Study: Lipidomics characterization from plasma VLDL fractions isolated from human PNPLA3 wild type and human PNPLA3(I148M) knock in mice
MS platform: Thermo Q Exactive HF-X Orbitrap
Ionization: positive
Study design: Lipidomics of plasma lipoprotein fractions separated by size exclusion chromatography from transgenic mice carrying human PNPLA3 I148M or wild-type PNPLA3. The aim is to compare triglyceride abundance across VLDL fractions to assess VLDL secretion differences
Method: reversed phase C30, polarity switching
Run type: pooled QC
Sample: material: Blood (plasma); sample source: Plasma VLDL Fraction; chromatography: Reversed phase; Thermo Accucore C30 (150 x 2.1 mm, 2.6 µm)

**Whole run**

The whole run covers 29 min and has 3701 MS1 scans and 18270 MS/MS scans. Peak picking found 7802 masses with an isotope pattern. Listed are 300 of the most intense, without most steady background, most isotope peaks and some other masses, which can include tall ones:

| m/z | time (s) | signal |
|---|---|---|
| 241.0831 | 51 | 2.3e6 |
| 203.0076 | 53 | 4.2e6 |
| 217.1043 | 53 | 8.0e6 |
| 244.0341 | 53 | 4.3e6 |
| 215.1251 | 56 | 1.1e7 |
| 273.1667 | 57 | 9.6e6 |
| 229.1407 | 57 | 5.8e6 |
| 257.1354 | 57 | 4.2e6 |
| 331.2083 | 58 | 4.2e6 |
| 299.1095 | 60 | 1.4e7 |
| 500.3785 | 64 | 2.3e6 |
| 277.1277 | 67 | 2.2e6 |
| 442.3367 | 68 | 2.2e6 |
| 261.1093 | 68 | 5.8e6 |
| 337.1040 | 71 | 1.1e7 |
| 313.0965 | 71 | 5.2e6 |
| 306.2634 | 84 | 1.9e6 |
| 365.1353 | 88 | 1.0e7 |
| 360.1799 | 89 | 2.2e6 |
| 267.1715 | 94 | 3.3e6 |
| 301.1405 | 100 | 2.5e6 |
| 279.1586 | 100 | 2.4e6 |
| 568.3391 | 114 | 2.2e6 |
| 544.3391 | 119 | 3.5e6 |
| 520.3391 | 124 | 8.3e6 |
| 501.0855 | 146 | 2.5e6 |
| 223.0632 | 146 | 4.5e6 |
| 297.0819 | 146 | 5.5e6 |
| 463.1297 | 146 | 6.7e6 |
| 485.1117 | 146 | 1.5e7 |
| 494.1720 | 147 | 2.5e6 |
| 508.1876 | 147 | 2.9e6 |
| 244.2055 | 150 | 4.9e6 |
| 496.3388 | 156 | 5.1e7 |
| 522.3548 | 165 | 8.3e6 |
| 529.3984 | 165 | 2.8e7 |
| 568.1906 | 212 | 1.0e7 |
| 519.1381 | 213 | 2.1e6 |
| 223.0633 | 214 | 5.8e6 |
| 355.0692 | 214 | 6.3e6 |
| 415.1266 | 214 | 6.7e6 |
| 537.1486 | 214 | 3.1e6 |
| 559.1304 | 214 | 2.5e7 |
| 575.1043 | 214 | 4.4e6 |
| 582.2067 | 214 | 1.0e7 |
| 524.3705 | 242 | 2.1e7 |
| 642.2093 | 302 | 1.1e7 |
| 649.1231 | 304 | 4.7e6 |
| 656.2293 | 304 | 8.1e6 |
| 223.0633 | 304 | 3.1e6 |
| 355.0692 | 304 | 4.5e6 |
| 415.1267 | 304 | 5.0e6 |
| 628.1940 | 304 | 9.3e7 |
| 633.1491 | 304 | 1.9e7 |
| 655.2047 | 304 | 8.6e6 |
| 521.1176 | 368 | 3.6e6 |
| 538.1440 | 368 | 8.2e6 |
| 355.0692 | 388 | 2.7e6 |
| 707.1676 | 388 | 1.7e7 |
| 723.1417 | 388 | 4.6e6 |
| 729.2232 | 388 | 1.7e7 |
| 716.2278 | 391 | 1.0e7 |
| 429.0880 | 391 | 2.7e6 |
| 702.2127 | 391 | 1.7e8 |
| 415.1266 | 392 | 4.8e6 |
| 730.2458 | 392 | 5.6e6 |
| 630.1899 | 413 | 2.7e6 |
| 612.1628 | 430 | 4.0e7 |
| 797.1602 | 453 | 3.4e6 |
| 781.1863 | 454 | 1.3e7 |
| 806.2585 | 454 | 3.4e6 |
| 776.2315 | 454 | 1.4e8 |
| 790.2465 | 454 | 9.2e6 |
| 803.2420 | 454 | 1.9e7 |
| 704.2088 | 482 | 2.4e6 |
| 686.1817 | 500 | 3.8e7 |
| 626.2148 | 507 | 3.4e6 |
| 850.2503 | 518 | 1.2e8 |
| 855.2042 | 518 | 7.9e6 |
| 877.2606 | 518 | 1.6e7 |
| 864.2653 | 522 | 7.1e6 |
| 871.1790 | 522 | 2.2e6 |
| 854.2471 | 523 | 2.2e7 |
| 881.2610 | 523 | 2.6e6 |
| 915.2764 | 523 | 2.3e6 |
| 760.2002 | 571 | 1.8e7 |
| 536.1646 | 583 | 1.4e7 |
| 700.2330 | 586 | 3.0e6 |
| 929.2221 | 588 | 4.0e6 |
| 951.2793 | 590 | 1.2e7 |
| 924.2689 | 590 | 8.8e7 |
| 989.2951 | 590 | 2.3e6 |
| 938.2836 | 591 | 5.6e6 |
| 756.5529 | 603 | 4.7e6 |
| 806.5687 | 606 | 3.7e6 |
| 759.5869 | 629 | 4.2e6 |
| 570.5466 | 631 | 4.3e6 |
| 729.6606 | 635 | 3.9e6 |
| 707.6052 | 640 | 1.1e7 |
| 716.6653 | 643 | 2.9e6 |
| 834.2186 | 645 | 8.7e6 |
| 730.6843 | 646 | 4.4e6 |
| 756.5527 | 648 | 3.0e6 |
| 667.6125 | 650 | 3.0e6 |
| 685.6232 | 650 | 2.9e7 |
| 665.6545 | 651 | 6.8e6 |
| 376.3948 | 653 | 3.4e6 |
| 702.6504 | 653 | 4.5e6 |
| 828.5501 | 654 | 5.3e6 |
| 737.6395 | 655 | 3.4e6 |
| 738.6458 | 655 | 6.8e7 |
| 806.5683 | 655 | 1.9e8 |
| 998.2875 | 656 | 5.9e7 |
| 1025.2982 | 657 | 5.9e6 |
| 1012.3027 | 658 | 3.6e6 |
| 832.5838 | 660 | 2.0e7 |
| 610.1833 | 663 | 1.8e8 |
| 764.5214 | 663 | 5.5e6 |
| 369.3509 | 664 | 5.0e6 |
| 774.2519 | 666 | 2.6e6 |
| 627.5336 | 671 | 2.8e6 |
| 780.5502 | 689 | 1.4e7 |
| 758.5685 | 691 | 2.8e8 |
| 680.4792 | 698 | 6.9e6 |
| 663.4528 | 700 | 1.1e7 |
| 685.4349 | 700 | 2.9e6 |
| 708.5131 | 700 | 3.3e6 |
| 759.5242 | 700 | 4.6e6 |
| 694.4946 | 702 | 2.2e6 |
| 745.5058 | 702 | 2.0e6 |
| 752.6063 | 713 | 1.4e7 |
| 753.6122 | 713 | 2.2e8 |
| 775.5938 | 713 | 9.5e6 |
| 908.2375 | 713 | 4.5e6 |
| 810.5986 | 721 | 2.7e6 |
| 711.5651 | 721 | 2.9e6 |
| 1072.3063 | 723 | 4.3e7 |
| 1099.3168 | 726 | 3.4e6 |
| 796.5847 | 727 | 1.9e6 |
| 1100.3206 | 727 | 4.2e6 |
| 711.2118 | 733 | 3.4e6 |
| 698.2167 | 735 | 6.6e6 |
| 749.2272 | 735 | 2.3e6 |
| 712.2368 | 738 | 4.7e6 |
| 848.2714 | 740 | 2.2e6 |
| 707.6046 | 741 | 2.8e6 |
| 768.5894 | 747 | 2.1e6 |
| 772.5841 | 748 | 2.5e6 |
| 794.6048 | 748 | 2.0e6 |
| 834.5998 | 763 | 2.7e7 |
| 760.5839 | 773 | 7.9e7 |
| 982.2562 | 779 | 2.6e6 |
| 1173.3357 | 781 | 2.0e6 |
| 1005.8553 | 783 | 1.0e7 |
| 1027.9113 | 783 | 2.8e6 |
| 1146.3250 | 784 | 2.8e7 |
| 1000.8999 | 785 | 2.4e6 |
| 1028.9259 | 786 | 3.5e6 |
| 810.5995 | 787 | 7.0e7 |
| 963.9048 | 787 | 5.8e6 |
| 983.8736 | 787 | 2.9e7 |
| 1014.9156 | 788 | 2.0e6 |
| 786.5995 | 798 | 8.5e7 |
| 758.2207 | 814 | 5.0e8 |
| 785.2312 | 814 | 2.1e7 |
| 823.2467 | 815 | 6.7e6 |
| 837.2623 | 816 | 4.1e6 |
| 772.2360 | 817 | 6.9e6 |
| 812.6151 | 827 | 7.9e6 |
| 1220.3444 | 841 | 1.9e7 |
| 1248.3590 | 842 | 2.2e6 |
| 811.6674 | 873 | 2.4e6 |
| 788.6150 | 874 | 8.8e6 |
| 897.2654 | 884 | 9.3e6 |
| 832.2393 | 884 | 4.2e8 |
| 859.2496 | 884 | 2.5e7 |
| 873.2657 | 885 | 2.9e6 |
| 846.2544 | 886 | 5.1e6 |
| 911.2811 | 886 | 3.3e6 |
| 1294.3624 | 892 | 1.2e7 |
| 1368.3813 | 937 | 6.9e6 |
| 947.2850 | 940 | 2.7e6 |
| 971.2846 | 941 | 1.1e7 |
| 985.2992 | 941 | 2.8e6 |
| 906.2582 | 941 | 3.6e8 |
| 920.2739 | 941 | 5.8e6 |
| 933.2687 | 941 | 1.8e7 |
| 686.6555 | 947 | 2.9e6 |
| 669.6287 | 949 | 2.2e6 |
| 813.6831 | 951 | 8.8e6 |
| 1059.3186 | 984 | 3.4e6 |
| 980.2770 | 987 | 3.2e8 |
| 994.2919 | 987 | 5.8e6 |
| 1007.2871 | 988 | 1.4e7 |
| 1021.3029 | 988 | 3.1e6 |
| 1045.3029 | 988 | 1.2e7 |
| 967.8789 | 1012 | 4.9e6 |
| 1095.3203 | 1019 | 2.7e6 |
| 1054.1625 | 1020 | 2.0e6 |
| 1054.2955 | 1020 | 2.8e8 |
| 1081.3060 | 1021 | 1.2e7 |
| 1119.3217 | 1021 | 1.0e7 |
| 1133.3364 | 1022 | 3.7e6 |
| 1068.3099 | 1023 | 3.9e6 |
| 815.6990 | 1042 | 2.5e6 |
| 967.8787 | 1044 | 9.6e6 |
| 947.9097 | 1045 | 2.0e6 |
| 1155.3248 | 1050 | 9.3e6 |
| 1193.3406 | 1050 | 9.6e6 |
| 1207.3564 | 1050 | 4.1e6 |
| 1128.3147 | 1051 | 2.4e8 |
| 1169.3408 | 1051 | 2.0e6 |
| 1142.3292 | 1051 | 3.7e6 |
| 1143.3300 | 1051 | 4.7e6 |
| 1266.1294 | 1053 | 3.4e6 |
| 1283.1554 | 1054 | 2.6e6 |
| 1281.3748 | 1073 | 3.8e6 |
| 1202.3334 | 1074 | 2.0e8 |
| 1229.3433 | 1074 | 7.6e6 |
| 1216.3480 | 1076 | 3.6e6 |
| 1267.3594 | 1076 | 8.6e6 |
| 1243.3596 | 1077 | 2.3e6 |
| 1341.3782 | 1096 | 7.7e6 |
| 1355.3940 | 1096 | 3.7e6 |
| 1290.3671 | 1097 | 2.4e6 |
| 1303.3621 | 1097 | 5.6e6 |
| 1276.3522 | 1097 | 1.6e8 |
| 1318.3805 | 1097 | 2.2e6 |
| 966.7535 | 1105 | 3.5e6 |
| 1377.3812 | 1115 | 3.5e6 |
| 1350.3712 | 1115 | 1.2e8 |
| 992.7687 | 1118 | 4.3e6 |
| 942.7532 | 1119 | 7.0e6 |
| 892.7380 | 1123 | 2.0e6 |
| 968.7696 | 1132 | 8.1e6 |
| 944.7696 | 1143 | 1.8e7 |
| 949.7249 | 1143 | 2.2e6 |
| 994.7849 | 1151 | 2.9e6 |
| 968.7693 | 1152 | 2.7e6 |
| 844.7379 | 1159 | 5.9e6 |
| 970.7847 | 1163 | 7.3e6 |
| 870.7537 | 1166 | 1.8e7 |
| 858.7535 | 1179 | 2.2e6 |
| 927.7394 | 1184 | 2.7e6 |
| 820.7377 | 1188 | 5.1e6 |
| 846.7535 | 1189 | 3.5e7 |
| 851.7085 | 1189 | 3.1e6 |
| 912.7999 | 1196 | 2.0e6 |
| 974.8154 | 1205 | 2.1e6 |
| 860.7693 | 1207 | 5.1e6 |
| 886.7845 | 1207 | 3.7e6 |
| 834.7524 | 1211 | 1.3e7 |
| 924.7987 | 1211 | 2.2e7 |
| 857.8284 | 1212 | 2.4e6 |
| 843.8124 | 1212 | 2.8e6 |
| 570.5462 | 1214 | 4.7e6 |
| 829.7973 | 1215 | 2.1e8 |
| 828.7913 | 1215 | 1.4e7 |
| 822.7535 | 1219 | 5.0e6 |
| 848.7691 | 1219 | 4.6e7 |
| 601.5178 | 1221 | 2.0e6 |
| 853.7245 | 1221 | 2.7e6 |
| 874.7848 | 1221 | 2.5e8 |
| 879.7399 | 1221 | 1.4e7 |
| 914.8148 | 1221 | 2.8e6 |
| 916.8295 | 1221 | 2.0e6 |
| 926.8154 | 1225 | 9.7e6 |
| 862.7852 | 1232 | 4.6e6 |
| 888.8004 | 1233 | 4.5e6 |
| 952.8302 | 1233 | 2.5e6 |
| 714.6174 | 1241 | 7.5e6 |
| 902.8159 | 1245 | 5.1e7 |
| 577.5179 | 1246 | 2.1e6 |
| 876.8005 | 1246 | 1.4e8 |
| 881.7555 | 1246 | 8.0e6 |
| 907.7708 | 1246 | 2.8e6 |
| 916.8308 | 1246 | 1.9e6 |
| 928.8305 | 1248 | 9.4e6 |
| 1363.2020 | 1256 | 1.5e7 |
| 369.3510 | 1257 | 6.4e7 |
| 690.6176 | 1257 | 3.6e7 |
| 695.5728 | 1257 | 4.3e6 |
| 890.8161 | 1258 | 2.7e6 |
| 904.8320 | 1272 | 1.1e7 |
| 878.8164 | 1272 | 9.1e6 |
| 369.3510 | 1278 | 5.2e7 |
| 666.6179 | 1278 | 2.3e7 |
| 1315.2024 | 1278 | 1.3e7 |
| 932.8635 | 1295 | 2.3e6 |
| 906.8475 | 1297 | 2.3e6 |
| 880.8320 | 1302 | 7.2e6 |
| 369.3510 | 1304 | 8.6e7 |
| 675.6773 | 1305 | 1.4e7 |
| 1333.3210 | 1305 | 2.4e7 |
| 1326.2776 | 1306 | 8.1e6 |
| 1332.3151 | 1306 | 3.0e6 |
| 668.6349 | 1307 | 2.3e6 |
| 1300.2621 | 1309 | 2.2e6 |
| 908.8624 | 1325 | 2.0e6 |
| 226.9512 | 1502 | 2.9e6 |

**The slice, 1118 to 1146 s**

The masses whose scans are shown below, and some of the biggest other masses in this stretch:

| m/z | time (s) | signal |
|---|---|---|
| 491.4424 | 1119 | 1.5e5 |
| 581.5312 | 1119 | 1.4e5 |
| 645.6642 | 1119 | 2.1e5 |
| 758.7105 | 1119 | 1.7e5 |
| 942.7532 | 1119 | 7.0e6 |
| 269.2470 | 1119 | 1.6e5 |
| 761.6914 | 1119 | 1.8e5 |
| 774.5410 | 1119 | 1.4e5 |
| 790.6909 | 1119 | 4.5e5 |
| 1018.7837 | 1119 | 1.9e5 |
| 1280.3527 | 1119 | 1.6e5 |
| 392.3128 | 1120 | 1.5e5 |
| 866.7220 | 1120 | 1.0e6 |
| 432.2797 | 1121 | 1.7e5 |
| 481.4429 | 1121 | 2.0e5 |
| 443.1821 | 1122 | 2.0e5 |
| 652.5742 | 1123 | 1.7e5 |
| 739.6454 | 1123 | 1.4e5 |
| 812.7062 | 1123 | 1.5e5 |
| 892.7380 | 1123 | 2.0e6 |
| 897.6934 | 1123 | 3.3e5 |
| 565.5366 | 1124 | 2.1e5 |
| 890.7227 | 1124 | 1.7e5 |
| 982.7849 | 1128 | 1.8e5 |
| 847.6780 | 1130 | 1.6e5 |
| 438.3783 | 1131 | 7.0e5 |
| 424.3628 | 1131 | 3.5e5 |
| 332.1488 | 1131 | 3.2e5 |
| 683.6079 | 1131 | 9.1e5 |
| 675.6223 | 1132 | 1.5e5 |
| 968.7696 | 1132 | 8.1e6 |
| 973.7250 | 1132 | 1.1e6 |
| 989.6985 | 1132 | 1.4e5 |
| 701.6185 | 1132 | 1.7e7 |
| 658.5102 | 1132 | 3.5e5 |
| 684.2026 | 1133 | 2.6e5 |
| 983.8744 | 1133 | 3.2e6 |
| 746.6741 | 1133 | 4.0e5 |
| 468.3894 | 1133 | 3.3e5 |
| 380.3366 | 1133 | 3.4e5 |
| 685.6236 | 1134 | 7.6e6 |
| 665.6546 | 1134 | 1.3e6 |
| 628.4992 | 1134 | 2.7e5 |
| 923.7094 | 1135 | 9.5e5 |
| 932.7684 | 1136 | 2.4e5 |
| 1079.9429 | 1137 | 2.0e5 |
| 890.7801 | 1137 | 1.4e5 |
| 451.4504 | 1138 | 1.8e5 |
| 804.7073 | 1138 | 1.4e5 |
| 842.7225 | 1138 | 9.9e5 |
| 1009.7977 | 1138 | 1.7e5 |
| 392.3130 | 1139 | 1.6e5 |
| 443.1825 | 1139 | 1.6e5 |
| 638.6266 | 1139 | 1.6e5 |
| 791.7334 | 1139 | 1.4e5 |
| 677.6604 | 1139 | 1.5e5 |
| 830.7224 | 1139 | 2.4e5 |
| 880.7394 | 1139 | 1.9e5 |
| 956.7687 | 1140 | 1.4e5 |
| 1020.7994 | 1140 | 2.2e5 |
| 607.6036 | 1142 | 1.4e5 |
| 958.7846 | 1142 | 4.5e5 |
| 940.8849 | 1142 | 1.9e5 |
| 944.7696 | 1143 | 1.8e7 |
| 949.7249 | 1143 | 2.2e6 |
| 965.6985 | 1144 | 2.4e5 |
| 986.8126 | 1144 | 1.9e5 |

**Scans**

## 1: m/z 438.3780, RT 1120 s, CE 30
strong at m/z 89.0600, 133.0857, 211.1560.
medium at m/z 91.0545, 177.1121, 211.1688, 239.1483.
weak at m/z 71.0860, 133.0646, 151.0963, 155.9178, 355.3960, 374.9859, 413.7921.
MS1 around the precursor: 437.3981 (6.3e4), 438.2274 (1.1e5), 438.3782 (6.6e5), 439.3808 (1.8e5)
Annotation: The ion is C23H52NO6+.
Peaks: 239.1483 = C10H23O6+; 211.1688 = C13H23O2+; 151.0963 = C6H15O4+; 133.0646 = C9H9O+; 91.0545 = C7H7+; 71.0860 = C5H11+

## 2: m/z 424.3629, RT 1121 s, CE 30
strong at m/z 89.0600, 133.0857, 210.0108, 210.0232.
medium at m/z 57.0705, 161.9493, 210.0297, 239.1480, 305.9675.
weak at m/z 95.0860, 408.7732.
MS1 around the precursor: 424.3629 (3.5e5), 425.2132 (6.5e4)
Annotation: Best ion formula, uncertain: C22H50NO6+.

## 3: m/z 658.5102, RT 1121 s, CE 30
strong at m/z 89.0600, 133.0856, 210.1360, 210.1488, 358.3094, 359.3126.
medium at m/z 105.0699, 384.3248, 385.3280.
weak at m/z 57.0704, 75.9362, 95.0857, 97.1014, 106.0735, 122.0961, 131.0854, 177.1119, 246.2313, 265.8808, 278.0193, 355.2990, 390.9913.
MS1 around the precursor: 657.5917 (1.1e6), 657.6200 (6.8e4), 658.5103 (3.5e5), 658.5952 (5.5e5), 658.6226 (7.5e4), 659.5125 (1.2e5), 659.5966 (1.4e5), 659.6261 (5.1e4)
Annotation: Best ion formula, uncertain: C33H72NO11+. A better scan would help confirm this. The spectrum may be mixed.
Peaks: 355.2990 = C25H39O+; 210.1488 = C12H20NO2+; 177.1119 = C8H17O4+; 133.0856 = C6H13O3+; 131.0854 = C10H11+; 105.0699 = C8H9+; 97.1014 = C7H13+; 95.0857 = C7H11+; 89.0600 = C4H9O2+; 57.0704 = C4H9+

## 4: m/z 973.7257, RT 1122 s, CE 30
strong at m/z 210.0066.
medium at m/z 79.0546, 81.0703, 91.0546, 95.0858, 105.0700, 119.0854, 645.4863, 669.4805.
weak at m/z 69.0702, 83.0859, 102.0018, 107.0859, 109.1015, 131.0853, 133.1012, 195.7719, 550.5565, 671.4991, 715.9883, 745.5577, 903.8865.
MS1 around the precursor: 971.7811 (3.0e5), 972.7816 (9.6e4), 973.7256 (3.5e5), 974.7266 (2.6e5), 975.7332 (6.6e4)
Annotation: Best ion formula, uncertain: C63H98NaO6+. A better scan would help confirm this.

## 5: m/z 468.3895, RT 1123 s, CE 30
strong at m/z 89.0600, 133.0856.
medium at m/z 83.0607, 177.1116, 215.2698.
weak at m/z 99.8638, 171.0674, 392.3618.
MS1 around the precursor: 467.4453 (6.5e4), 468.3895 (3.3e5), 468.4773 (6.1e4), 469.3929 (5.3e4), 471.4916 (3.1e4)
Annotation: C24H54NO7+; most likely C24H50O7 as [M+NH4]+. No structure assigned.
Possible structures for C24H50O7 [M+NH4]+ (probability): 31% Hexaethylene glycol monododecyl ether, CCCCCCCCCCCCOCCOCCOCCOCCOCCOCCO; 69% other

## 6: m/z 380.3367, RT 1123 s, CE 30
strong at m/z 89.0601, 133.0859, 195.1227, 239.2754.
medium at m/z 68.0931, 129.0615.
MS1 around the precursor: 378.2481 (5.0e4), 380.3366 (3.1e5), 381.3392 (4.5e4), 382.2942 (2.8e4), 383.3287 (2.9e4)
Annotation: Likely 3,6,9,12-Tetraoxatetracosan-1-ol, CCCCCCCCCCCCOCCOCCOCCOCCO or a close isomer (C20H42O5, [M+NH4]+).
Possible structures for C20H42O5 [M+NH4]+ (probability): 33% 3,6,9,12-Tetraoxatetracosan-1-ol, CCCCCCCCCCCCOCCOCCOCCOCCO; 9% 2-[2-[2-(2-dodecan-2-yloxyethoxy)ethoxy]ethoxy]ethanol, CCCCCCCCCCC(C)OCCOCCOCCOCCO; 6% 2-[2-[2-(2-dodecan-3-yloxyethoxy)ethoxy]ethoxy]ethanol, CCCCCCCCCC(CC)OCCOCCOCCOCCO; 52% other
Peaks: 195.1227 = C8H19O5+

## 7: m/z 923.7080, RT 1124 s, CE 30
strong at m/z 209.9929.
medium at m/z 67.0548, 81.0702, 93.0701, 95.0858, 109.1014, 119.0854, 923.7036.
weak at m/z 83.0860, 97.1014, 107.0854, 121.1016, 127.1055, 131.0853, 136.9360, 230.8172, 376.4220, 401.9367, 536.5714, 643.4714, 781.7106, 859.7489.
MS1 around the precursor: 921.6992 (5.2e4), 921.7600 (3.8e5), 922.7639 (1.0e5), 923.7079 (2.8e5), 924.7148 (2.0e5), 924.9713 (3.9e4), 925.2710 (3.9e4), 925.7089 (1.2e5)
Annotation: By mass alone: 131.0853 C10H11+, 121.1016 C9H13+, 119.0854 C9H11+, 109.1014 C8H13+, 107.0854 C8H11+, 97.1014 C7H13+, 95.0858 C7H11+, 93.0701 C7H9+, 83.0860 C6H11+, 81.0702 C6H9+, 67.0548 C5H7+. No formula scored well. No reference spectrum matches.

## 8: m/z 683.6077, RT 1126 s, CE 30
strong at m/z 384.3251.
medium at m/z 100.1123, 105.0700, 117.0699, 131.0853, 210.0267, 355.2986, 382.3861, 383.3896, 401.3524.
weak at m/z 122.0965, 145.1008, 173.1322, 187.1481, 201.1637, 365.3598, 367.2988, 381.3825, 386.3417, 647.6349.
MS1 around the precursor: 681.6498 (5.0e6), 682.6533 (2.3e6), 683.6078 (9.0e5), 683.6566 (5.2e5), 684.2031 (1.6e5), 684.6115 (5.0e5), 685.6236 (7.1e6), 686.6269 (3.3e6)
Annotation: By mass alone: 145.1008 C11H13+, 131.0853 C10H11+, 122.0965 C8H12N+, 117.0699 C9H9+, 105.0700 C8H9+, 100.1123 C6H14N+. No formula scored well. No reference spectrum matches.

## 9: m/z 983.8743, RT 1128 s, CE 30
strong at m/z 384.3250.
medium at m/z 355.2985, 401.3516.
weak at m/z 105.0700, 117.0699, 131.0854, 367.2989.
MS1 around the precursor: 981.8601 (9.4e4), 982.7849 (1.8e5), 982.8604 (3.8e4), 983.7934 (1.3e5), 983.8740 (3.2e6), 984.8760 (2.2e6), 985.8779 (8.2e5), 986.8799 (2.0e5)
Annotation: By mass alone: 131.0854 C10H11+, 117.0699 C9H9+, 105.0700 C8H9+. No formula scored well. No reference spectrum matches.

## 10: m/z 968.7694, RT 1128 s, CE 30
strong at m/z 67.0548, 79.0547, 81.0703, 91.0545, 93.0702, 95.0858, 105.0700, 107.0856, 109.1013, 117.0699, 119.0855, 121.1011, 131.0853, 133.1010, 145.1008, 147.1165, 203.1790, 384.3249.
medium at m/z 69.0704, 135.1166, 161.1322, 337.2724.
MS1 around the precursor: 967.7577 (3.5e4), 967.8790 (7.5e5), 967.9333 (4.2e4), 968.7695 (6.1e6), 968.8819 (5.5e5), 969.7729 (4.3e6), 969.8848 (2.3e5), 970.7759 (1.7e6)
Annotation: Comes out with scan 4, and together they fit one molecule, C63H98O6, as [M+Na]+ there and [M+NH4]+ here. So this ion is probably C63H102NO6+.
Peaks: 203.1790 = C15H23+; 161.1322 = C12H17+; 147.1165 = C11H15+; 145.1008 = C11H13+; 135.1166 = C10H15+; 133.1010 = C10H13+; 131.0853 = C10H11+; 121.1011 = C9H13+; 119.0855 = C9H11+; 117.0699 = C9H9+; 109.1013 = C8H13+; 107.0856 = C8H11+; 105.0700 = C8H9+; 95.0858 = C7H11+; 93.0702 = C7H9+; 91.0545 = C7H7+; 81.0703 = C6H9+; 79.0547 = C6H7+; 69.0704 = C5H9+; 67.0548 = C5H7+

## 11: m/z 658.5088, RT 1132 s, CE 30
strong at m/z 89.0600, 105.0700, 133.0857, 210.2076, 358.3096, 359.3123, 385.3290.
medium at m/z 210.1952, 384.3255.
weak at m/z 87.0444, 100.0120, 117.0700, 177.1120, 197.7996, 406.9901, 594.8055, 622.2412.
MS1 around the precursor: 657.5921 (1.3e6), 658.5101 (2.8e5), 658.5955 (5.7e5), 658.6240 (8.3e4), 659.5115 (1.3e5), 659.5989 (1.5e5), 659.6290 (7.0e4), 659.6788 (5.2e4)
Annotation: C33H72NO11+; most likely C33H68O11 as [M+NH4]+. No structure assigned. The spectrum may be mixed.

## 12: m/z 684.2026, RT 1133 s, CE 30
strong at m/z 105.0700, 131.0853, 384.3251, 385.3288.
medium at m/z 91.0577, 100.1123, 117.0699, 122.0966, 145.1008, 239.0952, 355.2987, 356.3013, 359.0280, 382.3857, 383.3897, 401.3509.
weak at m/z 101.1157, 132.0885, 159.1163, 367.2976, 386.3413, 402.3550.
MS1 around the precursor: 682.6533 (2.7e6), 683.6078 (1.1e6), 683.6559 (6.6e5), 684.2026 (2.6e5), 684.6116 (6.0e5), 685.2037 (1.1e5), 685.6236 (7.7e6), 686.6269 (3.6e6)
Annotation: By mass alone: 145.1008 C11H13+, 131.0853 C10H11+, 122.0966 C8H12N+, 117.0699 C9H9+, 105.0700 C8H9+, 100.1123 C6H14N+. No formula scored well. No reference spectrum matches. The spectrum may be mixed.

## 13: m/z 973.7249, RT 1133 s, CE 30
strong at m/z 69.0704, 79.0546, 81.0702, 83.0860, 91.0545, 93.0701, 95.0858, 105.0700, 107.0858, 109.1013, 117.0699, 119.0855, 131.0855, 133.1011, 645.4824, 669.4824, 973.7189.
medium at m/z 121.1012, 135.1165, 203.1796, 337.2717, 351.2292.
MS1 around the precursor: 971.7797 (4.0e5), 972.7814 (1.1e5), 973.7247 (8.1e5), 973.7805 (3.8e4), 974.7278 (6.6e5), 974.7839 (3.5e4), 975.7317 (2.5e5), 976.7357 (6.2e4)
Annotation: Elutes with scan 10, and together they fit one molecule, C63H98O6, as [M+NH4]+ there and [M+Na]+ here. That would make the ion C63H98NaO6+.
Peaks: 973.7189 = C63H98NaO6+ precursor; 351.2292 = C22H32NaO2+; 337.2717 = C19H38NaO3+; 203.1796 = C15H23+; 135.1165 = C10H15+; 133.1011 = C10H13+; 131.0855 = C10H11+; 121.1012 = C9H13+; 119.0855 = C9H11+; 117.0699 = C9H9+; 109.1013 = C8H13+; 107.0858 = C8H11+; 105.0700 = C8H9+; 95.0858 = C7H11+; 93.0701 = C7H9+; 91.0545 = C7H7+; 83.0860 = C6H11+; 81.0702 = C6H9+; 79.0546 = C6H7+; 69.0704 = C5H9+

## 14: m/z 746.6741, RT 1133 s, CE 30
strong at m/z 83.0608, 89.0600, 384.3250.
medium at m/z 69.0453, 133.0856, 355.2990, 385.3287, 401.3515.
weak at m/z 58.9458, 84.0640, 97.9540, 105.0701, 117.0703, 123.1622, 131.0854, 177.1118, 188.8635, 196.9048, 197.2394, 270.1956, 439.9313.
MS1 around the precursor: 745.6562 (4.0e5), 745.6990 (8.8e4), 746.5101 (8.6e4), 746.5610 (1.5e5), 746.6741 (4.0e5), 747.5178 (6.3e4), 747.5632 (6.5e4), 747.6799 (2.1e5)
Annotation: By mass alone: 133.0856 C6H13O3+, 131.0854 C10H11+, 117.0703 C9H9+, 105.0701 C8H9+, 89.0600 C4H9O2+, 83.0608 C4H7N2+. Possible markers: 133.0856 (polyethylene glycol unit), 89.0600 (polyethylene glycol unit). No formula scored well. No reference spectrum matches.

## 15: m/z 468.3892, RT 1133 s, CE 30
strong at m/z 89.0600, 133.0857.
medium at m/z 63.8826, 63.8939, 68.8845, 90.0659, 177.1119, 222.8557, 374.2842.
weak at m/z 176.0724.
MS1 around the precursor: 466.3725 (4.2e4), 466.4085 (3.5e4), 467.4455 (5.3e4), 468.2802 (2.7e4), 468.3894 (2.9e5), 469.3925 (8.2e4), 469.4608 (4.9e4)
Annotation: C24H54NO7+; most likely C24H50O7 as [M+NH4]+. No structure assigned. A better scan would help confirm this.
Possible structures for C24H50O7 [M+NH4]+ (probability): 37% Hexaethylene glycol monododecyl ether, CCCCCCCCCCCCOCCOCCOCCOCCOCCOCCO; 63% other

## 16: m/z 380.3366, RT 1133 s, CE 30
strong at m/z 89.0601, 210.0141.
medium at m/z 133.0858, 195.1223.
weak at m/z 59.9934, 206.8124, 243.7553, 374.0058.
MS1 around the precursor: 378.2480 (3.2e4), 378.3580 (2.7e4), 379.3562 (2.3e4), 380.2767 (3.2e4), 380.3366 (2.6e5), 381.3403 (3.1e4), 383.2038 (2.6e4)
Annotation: Best ion formula, uncertain: C20H46NO5+. Some main peaks are unassigned, so the spectrum may be mixed.

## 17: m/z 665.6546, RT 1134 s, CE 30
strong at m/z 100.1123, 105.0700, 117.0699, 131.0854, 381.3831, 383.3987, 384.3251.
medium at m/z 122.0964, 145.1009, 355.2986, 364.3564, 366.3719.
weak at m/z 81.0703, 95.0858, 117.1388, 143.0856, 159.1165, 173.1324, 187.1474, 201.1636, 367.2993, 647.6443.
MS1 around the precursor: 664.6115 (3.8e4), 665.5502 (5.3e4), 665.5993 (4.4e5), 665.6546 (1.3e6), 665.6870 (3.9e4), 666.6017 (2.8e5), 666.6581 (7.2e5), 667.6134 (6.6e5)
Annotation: C42H85N2O3+; most likely C42H84N2O3 as [M+H]+. No structure assigned.

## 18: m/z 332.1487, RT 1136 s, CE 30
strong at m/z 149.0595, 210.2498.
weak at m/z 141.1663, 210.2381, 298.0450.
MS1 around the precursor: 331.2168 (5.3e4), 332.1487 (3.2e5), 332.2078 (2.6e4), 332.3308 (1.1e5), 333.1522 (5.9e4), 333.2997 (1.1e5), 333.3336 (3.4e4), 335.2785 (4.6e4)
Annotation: Best ion formula, uncertain: C18H22NO5+.
Peaks: 149.0595 = C9H9O2+

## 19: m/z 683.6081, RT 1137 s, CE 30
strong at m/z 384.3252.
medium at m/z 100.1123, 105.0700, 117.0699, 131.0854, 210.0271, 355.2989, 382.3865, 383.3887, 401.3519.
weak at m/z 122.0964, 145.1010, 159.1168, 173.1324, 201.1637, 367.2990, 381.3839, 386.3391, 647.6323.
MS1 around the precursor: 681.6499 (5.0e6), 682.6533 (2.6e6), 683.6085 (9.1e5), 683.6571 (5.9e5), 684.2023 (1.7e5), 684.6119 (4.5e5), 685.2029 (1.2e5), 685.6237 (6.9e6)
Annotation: By mass alone: 145.1010 C11H13+, 131.0854 C10H11+, 122.0964 C8H12N+, 117.0699 C9H9+, 105.0700 C8H9+, 100.1123 C6H14N+. No formula scored well. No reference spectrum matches.

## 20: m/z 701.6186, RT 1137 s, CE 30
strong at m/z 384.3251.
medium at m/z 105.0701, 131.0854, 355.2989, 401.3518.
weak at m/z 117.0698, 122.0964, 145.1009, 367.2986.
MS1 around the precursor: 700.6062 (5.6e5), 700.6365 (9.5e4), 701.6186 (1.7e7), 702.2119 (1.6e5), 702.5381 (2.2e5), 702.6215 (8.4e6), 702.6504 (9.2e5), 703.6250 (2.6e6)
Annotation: Best ion formula, uncertain: C44H81N2O4+.

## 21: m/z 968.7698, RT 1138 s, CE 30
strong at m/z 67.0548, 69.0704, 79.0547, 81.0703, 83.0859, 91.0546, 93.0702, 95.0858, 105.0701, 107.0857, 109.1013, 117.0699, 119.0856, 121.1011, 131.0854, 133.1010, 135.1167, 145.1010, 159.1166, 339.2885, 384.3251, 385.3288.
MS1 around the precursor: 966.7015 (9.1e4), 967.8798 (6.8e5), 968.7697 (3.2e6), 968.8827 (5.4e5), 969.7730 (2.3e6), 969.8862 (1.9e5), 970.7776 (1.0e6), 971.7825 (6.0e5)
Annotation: This mass peaks at the same time as that of scan 4, and together they fit one molecule, C63H98O6, as [M+Na]+ there and [M+NH4]+ here. That would make the ion C63H102NO6+.
Peaks: 159.1166 = C12H15+; 145.1010 = C11H13+; 135.1167 = C10H15+; 133.1010 = C10H13+; 131.0854 = C10H11+; 121.1011 = C9H13+; 119.0856 = C9H11+; 117.0699 = C9H9+; 109.1013 = C8H13+; 107.0857 = C8H11+; 105.0701 = C8H9+; 95.0858 = C7H11+; 93.0702 = C7H9+; 91.0546 = C7H7+; 83.0859 = C6H11+; 81.0703 = C6H9+; 79.0547 = C6H7+; 69.0704 = C5H9+; 67.0548 = C5H7+

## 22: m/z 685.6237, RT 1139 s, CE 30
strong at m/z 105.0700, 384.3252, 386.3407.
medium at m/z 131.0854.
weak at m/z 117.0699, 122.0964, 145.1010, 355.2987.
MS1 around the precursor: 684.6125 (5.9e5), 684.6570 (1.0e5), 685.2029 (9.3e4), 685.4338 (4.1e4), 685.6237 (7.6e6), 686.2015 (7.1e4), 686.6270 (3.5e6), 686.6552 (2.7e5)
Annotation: Best ion formula, uncertain: C44H81N2O3+.

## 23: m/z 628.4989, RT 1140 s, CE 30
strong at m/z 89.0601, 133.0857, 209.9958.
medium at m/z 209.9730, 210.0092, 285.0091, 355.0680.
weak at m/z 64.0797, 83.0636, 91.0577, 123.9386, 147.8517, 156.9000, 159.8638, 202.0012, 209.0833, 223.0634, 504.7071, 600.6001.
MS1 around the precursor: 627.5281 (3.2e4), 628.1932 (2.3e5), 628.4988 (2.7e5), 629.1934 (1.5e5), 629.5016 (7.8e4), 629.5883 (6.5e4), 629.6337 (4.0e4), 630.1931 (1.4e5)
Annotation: Best ion formula, uncertain: C32H70NO10+.

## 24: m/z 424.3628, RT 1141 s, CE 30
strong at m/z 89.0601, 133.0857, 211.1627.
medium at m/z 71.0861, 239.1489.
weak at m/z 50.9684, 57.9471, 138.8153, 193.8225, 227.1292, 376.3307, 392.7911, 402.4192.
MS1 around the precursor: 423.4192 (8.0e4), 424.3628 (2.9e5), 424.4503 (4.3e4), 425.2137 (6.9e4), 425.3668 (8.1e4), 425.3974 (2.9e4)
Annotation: Best ion formula, uncertain: C22H50NO6+.
Peaks: 239.1489 = C10H23O6+; 71.0861 = C5H11+

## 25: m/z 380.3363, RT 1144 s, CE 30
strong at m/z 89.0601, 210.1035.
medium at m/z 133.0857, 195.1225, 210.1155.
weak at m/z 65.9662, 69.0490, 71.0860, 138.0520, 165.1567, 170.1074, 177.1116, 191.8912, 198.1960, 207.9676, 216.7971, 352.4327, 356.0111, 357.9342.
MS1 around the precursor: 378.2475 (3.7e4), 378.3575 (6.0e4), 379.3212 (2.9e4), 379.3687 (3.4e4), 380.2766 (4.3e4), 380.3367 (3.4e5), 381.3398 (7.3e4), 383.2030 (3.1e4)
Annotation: Best ion formula, uncertain: C20H46NO5+. Some main peaks are unassigned, so the spectrum may be mixed.

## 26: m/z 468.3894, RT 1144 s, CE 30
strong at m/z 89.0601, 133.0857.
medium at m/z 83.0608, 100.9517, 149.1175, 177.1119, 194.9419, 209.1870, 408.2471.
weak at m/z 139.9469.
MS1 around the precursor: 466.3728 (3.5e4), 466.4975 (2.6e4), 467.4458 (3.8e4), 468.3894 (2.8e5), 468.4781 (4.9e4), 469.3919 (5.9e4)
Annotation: Tentatively Hexaethylene glycol monododecyl ether, CCCCCCCCCCCCOCCOCCOCCOCCOCCOCCO or a related isomer (C24H50O7, [M+NH4]+).
Possible structures for C24H50O7 [M+NH4]+ (probability): 28% Hexaethylene glycol monododecyl ether, CCCCCCCCCCCCOCCOCCOCCOCCOCCOCCO; 72% other
Peaks: 149.1175 = C7H17O3+

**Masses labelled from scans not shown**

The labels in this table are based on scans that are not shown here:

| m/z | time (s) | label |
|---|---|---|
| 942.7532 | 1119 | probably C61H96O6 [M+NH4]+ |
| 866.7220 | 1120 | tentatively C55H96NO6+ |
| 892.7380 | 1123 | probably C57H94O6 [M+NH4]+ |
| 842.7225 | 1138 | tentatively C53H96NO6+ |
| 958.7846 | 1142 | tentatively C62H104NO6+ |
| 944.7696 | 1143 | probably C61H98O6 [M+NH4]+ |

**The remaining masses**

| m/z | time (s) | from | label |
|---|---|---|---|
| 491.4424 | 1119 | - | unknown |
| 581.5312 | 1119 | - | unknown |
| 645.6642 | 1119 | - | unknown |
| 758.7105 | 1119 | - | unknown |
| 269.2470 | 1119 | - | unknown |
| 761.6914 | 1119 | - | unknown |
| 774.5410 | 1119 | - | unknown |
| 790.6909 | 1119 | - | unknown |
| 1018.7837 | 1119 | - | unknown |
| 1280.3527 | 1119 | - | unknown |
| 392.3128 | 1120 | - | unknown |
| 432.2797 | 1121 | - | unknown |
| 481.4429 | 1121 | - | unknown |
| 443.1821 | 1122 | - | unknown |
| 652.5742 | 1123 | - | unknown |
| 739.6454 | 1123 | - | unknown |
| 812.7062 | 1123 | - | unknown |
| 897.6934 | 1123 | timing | probably [M+Na]+ of the molecule that gives 892.7380 (C57H94O6) |
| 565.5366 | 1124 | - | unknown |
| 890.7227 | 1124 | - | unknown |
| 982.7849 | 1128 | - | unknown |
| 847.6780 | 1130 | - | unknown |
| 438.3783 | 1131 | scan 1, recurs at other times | C23H52NO6+ (perhaps background, or a peak's tail) |
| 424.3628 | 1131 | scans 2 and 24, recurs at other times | tentatively C22H50NO6+ (perhaps background, or a peak's tail) |
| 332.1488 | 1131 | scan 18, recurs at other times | tentatively C18H22NO5+ (perhaps background, or a peak's tail) |
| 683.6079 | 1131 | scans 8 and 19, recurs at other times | unknown (perhaps background, or a peak's tail) |
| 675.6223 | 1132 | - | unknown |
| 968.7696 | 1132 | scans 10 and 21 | probably C63H98O6 [M+NH4]+ |
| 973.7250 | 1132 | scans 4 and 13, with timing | probably [M+Na]+ of the molecule that gives 968.7696 (C63H98O6) |
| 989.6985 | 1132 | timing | probably [M+K]+ of the molecule that gives 968.7696 (C63H98O6) |
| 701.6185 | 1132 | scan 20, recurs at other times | tentatively C44H81N2O4+ (perhaps background, or a peak's tail) |
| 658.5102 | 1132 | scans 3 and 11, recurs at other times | probably C33H68O11 [M+NH4]+ (the spectrum may be mixed) (perhaps background, or a peak's tail) |
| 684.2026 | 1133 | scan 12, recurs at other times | unknown (perhaps background, or a peak's tail) |
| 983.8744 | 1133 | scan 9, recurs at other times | unknown (perhaps background, or a peak's tail) |
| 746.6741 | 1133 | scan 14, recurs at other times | unknown (perhaps background, or a peak's tail) |
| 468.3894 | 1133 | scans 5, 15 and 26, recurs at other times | tentatively Hexaethylene glycol monododecyl ether or an isomer, C24H50O7 [M+NH4]+, usually a lab contaminant (perhaps background, or a peak's tail) |
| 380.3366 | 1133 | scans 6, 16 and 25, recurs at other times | likely 3,6,9,12-Tetraoxatetracosan-1-ol or an isomer, C20H42O5 [M+NH4]+, usually a lab contaminant (perhaps background, or a peak's tail) |
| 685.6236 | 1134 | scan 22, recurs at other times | tentatively C44H81N2O3+ (perhaps background, or a peak's tail) |
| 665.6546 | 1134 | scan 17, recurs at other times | probably C42H84N2O3 [M+H]+ (perhaps background, or a peak's tail) |
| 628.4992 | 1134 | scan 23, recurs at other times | tentatively C32H70NO10+ (perhaps background, or a peak's tail) |
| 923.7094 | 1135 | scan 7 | unknown |
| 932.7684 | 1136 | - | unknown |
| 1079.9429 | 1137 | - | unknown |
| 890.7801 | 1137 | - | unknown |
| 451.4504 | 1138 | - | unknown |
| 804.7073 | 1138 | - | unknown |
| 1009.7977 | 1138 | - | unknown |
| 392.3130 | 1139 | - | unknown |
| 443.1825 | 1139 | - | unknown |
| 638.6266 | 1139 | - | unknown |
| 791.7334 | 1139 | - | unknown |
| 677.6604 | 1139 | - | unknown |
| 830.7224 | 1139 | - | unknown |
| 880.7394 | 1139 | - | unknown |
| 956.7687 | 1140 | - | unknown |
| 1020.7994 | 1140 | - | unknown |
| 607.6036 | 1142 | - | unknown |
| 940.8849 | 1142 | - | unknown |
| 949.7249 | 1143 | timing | probably [M+Na]+ of the molecule that gives 944.7696 (C61H98O6) |
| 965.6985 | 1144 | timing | probably [M+K]+ of the molecule that gives 944.7696 (C61H98O6) |
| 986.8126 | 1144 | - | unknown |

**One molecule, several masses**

- At 1123 s, 2 masses probably come from one molecule, C57H94O6: 892.7380 [M+NH4]+ and 897.6934 [M+Na]+.
- At 1132 s, 3 masses probably come from one molecule, C63H98O6: 968.7696 [M+NH4]+, 973.7250 [M+Na]+ and 989.6985 [M+K]+.
- At 1143 s, 3 masses probably come from one molecule, C61H98O6: 944.7696 [M+NH4]+, 949.7249 [M+Na]+ and 965.6985 [M+K]+.